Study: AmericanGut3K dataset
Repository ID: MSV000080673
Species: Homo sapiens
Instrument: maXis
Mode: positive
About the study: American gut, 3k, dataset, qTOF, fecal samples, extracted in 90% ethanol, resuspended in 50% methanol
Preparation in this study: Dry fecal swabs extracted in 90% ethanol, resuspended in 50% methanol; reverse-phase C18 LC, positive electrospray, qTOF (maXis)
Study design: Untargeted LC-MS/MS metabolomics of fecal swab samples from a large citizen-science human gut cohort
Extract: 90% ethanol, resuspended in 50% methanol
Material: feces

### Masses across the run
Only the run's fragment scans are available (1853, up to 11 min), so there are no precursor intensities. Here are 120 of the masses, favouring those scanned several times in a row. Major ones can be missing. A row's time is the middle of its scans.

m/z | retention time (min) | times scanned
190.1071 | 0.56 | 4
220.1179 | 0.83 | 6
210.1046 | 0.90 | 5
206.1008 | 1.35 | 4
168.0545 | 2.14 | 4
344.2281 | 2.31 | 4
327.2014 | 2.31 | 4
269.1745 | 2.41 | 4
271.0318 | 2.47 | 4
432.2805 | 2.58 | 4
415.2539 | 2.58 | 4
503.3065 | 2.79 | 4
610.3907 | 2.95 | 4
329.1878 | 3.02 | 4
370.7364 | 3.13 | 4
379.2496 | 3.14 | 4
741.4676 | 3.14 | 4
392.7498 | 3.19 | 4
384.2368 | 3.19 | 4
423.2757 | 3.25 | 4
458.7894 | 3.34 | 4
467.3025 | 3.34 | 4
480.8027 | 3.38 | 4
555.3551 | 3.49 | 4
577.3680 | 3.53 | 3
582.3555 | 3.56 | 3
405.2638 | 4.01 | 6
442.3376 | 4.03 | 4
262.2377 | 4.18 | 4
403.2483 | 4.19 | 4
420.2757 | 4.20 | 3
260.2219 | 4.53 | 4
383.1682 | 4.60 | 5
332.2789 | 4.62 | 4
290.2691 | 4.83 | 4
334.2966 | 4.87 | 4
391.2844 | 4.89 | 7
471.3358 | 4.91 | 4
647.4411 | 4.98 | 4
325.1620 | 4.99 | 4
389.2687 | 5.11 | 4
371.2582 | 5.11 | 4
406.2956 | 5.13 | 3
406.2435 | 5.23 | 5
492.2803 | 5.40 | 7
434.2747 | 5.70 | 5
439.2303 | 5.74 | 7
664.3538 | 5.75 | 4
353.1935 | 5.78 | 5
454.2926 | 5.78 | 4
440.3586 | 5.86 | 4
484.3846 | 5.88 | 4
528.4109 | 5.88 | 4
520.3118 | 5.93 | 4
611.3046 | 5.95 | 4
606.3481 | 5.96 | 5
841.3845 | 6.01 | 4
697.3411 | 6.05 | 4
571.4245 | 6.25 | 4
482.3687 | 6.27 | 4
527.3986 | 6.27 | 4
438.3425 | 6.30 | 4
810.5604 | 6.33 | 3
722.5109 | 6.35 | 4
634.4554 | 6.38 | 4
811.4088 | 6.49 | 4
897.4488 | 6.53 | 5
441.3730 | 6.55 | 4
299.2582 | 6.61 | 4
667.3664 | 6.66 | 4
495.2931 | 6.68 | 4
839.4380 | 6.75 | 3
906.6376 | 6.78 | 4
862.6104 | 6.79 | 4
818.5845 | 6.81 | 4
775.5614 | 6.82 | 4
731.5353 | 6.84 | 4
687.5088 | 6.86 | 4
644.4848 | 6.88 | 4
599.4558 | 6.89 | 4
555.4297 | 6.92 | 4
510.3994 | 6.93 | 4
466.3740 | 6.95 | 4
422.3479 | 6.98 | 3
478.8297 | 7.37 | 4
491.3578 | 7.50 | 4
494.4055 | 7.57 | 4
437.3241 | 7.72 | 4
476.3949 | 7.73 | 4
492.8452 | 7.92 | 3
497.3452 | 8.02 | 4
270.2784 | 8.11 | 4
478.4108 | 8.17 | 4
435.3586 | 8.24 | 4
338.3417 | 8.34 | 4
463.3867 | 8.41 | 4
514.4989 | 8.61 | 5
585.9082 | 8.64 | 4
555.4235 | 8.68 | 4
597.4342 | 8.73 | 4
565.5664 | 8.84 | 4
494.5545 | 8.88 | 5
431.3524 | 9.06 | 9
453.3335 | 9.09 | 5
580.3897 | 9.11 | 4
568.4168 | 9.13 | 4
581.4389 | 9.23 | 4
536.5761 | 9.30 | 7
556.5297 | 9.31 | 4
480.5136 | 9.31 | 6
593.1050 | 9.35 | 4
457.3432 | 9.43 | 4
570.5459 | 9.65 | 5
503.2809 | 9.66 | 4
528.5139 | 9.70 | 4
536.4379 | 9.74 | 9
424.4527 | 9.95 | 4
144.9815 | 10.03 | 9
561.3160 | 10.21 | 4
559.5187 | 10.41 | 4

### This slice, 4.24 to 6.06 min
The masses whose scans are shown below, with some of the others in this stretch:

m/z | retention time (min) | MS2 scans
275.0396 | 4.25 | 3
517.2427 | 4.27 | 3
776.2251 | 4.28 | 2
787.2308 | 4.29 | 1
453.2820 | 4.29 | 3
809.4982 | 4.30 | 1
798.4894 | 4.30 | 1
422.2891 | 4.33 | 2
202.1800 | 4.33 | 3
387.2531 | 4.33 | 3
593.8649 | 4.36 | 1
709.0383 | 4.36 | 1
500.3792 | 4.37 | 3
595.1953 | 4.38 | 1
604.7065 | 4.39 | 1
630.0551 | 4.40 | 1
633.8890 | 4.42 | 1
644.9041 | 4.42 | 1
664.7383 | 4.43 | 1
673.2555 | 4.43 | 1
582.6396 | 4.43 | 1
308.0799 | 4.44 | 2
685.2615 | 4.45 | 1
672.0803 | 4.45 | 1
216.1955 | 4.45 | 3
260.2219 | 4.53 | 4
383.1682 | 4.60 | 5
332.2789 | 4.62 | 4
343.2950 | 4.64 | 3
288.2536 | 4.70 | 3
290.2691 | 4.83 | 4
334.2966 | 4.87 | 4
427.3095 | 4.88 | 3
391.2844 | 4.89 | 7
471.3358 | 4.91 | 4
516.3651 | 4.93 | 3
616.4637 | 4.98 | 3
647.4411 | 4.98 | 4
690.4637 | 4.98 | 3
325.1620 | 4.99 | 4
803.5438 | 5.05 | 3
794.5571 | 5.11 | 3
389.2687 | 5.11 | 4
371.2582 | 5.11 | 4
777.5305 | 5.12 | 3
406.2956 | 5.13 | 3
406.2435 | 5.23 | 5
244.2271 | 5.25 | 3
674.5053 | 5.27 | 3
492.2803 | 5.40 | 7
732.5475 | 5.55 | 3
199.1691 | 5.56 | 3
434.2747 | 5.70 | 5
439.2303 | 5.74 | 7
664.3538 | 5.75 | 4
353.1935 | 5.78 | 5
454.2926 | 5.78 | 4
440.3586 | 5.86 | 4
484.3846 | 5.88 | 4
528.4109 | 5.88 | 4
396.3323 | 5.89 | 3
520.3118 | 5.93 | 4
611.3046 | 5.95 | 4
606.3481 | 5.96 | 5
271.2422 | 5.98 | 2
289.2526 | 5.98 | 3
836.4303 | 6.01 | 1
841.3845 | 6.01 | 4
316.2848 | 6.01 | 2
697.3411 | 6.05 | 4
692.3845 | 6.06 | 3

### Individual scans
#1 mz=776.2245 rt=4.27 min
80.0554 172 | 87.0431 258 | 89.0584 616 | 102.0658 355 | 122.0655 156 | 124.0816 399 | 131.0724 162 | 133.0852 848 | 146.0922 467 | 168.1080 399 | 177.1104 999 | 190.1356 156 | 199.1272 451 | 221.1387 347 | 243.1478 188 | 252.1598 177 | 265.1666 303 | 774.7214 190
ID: Small ions: 87.0431 C4H7O2+.

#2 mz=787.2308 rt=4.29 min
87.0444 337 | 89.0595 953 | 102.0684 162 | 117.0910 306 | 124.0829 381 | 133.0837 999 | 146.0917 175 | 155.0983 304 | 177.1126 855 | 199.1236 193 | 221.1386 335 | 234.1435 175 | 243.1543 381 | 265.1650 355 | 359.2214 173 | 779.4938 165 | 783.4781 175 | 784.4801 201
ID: Small ions: 146.0917 C5H12N3O2+, 89.0595 C4H9O2+, 87.0444 C4H7O2+.

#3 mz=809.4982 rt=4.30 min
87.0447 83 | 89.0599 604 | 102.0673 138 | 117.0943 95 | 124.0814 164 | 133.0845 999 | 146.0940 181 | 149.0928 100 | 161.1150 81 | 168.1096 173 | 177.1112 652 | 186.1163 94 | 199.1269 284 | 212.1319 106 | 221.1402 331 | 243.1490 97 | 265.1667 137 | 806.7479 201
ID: Small ions: 89.0599 C4H9O2+, 87.0447 C4H7O2+.

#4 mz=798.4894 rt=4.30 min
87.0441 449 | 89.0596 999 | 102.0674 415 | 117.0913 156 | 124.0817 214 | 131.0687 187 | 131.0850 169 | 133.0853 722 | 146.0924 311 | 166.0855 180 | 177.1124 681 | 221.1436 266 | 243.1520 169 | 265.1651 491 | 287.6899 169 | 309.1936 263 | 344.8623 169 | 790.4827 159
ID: Small ions: 131.0850 C10H11+, 117.0913 C6H13O2+, 89.0596 C4H9O2+, 87.0441 C4H7O2+.

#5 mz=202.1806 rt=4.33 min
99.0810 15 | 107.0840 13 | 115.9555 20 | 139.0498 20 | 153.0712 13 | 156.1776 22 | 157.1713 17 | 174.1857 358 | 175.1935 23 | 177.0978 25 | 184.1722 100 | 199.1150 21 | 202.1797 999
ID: C11H24NO2+; most likely C11H23NO2 as [M+H]+. No structure assigned. This scan alone may not settle the call.
Annotated peaks:
- 202.1797 = precursor
- 174.1857 = C10H24NO+ (loss of CO)
- 99.0810 = C6H11O+ (loss of C5H13NO)

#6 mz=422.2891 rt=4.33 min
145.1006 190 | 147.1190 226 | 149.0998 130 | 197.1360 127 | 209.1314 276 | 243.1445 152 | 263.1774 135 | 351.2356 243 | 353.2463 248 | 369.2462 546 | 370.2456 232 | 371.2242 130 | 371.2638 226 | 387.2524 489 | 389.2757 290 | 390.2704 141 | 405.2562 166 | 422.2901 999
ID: Best ion formula, uncertain: C24H40NO5+. Some main peaks are unassigned, so the spectrum may be mixed.

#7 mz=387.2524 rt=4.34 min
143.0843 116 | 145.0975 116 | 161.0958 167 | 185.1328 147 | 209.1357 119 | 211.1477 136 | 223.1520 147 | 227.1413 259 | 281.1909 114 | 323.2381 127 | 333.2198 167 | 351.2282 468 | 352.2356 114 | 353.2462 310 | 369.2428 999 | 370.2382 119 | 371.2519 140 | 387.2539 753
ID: C24H35O4+; most likely C24H34O4 as [M+H]+. No structure assigned. Likely class: Steroids and steroid derivatives.
Annotated peaks:
- 387.2539 = precursor
- 369.2428 = C24H33O3+ (loss of H2O)
- 333.2198 = C24H29O+ (loss of 3 H2O)
- 323.2381 = C23H31O+ (loss of CH2O2 + H2O)
- 281.1909 = C20H25O+ (loss of C4H10O3)
- 227.1413 = C16H19O+ (loss of C8H16O3)
- 211.1477 = C16H19+ (loss of C8H16O4)
- 185.1328 = C14H17+
- 161.0958 = C11H13O+
- 143.0843 = C11H11+

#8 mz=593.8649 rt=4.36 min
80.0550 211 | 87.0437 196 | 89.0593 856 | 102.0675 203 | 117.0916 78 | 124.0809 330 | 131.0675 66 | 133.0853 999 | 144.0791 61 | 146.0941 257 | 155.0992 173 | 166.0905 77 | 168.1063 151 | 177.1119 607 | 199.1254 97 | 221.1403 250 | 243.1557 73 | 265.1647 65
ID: Small ions: 117.0916 C6H13O2+, 89.0593 C4H9O2+, 87.0437 C4H7O2+.

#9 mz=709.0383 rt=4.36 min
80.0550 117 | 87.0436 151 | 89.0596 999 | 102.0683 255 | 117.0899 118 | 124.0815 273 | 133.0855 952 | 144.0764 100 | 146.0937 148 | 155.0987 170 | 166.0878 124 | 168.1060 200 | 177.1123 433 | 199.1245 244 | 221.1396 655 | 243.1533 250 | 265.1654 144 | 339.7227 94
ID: Small ions: 89.0596 C4H9O2+, 87.0436 C4H7O2+.

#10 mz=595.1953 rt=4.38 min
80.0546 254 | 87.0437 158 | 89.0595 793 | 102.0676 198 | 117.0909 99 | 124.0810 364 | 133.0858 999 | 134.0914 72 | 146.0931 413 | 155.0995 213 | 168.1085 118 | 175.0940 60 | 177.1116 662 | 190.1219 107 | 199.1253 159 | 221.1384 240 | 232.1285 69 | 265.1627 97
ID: Small ions: 89.0595 C4H9O2+, 87.0437 C4H7O2+.

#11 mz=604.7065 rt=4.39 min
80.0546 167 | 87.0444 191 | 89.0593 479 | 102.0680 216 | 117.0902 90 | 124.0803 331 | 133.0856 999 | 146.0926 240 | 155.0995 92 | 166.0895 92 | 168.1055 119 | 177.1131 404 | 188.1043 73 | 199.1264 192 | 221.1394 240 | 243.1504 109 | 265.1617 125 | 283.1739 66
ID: Small ions: 89.0593 C4H9O2+, 87.0444 C4H7O2+.

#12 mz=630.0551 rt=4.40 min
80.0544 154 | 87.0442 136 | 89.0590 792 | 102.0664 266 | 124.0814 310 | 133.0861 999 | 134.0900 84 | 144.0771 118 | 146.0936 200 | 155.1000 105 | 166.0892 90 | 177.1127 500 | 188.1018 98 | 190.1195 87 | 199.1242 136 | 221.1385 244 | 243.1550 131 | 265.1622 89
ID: Small ions: 89.0590 C4H9O2+, 87.0442 C4H7O2+.

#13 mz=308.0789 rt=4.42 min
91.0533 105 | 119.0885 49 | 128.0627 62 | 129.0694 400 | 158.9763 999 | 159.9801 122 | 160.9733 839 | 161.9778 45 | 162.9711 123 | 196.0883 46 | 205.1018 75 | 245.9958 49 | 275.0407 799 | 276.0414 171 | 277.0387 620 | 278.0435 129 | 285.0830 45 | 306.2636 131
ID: Small ions: 129.0694 C10H9+, 91.0533 C7H7+.

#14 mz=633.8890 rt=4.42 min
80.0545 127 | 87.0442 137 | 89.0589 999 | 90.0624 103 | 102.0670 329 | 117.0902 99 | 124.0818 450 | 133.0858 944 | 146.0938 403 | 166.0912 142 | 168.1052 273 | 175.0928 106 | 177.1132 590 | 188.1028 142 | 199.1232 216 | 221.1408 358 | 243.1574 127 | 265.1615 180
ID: Small ions: 89.0589 C4H9O2+, 87.0442 C4H7O2+.

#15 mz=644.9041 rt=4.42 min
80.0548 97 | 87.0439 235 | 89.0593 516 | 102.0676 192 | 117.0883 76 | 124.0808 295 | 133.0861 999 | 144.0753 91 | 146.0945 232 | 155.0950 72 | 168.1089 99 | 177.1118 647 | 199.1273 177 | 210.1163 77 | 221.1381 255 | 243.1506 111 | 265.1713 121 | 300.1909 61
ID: Small ions: 89.0593 C4H9O2+, 87.0439 C4H7O2+.

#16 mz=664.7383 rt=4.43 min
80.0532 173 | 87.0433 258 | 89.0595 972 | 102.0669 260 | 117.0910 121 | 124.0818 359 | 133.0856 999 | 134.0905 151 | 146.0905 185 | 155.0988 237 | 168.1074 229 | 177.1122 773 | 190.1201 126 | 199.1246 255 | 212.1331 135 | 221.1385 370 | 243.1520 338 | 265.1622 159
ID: Small ions: 117.0910 C6H13O2+, 89.0595 C4H9O2+, 87.0433 C4H7O2+.

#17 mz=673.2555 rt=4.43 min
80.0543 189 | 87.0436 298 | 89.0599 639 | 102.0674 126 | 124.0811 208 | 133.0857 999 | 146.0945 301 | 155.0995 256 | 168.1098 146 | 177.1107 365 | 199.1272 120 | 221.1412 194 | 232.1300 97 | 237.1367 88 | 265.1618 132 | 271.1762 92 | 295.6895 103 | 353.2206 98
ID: Small ions: 89.0599 C4H9O2+, 87.0436 C4H7O2+.

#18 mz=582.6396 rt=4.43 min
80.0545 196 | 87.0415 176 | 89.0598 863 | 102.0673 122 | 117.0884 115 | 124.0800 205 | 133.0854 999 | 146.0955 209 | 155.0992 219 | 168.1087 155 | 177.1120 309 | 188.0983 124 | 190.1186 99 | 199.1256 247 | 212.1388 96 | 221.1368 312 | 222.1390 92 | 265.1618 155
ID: Small ions: 146.0955 C10H12N+, 89.0598 C4H9O2+.

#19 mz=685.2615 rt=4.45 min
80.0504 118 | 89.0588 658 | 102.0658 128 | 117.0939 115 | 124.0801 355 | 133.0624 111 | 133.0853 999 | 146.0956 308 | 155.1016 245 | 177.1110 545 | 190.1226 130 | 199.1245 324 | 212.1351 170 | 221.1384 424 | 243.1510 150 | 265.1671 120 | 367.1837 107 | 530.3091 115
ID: Small ions: 146.0956 C10H12N+, 89.0588 C4H9O2+.

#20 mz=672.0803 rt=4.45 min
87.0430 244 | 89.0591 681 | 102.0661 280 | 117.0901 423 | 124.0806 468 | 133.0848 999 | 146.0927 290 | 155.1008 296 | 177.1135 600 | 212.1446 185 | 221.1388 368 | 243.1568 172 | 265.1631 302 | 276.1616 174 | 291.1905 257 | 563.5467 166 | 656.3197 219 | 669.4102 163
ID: Small ions: 89.0591 C4H9O2+, 87.0430 C4H7O2+.

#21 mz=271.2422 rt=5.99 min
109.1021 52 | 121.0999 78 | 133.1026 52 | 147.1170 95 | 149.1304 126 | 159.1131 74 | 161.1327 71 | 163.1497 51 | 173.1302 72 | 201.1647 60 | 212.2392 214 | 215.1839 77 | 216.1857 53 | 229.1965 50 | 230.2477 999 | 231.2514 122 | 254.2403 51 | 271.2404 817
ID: Ion formula C20H31+; adduct and structure open. This scan alone may not settle the call. Some main peaks are unassigned, so the spectrum may be mixed.

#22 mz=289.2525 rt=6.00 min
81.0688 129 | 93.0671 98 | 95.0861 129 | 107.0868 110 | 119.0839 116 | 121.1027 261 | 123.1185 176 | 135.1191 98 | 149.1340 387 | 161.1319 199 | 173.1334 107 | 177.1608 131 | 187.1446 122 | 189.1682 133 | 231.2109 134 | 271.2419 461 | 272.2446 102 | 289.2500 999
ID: Ion formula C20H33O+; adduct and structure open. This scan alone may not settle the call.

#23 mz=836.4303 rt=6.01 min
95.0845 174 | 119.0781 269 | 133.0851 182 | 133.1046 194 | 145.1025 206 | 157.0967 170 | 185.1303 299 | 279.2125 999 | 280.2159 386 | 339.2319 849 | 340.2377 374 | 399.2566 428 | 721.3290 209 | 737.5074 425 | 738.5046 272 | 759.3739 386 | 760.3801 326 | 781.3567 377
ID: Best ion formula, uncertain: C39H66NO18+. This ion alone may not settle the call.

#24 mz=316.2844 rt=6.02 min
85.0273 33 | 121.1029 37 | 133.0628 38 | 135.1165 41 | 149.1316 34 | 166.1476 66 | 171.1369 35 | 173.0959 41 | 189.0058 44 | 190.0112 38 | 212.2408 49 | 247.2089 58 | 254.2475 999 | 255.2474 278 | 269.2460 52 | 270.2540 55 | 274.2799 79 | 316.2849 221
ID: Ion formula C18H38NO3+; adduct and structure open. This scan alone may not settle the call.
Annotated peaks:
- 316.2849 = precursor
- 269.2460 = C17H33O2+ (loss of CH5NO)
- 254.2475 = C16H32NO+ (loss of C2H6O2)
- 135.1165 = C10H15+

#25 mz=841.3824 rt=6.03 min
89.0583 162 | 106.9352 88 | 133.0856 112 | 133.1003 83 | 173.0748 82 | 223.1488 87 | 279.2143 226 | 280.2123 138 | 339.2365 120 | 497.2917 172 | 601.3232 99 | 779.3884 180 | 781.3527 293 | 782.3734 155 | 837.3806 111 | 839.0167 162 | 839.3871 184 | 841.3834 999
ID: Best ion formula, uncertain: C41H54N8NaO10+. This scan alone may not settle the call.
Annotated peaks:
- 841.3834 = precursor
- 781.3527 = C40H50N6NaO9+ (loss of CH4N2O)
- 779.3884 = C40H52N8NaO7+ (loss of CH2O3)
- 223.1488 = C17H19+

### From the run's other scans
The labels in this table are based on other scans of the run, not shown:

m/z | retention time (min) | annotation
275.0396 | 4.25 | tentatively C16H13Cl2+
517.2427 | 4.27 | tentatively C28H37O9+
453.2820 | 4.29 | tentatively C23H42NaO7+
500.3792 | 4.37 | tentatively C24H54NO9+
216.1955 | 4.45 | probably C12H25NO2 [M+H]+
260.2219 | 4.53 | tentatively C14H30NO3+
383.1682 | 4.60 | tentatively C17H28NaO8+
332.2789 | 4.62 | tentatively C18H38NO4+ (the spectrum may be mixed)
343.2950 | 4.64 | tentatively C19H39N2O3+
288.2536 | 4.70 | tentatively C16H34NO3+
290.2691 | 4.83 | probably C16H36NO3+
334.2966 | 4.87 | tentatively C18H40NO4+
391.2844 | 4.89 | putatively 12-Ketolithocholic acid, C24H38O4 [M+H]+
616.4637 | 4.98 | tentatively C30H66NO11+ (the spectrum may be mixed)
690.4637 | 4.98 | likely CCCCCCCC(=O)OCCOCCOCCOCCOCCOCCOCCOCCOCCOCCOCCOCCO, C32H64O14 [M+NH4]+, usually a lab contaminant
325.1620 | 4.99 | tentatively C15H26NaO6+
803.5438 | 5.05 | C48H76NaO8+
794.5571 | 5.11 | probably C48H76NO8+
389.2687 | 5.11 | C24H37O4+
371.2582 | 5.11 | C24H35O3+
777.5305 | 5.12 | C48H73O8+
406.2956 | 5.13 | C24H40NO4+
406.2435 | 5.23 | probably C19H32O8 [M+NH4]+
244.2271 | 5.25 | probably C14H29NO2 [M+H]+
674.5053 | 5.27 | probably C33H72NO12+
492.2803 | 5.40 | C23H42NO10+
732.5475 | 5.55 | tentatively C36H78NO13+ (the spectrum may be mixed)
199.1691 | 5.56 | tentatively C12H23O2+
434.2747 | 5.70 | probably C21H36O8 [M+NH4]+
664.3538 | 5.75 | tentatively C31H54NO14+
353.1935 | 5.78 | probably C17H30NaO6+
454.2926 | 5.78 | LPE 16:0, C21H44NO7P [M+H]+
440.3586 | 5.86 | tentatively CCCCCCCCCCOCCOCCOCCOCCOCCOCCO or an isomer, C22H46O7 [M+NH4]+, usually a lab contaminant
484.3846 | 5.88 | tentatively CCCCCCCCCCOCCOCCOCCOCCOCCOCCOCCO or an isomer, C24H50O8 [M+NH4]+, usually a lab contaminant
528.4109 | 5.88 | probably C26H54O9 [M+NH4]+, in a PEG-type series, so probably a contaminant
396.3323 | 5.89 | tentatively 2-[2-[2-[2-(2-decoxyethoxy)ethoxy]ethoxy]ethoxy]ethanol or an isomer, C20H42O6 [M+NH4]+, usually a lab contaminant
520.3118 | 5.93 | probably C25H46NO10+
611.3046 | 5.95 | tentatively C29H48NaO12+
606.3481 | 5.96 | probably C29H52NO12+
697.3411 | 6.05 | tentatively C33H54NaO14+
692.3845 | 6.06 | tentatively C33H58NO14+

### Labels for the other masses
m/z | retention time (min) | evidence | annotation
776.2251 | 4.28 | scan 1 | unlabelled
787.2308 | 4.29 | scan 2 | unlabelled
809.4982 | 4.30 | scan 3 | unlabelled
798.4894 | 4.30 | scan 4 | unlabelled
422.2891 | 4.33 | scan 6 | tentatively C24H40NO5+ (the spectrum may be mixed)
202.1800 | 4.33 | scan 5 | probably C11H23NO2 [M+H]+
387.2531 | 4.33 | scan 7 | probably C24H34O4 [M+H]+
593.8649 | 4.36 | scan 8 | unlabelled
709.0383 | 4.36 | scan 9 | unlabelled
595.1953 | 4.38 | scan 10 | unlabelled
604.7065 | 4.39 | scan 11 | unlabelled
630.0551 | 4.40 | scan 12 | unlabelled
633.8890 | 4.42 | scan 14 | unlabelled
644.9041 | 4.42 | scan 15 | unlabelled
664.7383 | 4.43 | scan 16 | unlabelled
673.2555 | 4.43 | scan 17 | unlabelled
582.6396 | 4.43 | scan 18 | unlabelled
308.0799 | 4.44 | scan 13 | unlabelled
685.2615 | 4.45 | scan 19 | unlabelled
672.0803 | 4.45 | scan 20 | unlabelled
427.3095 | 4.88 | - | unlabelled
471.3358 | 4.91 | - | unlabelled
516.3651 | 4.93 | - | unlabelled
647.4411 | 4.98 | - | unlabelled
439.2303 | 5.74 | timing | probably [M+Na]+ of the molecule that gives 434.2747 (C21H36O8)
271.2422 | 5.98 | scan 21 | probably C20H31+ (the spectrum may be mixed)
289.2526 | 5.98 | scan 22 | probably C20H33O+
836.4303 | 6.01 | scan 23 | tentatively C39H66NO18+
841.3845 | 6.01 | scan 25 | tentatively C41H54N8NaO10+
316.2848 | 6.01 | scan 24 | probably C18H38NO3+

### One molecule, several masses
- At 5.70 min, 2 masses probably come from one molecule, C21H36O8: 434.2747 [M+NH4]+ and 439.2303 [M+Na]+.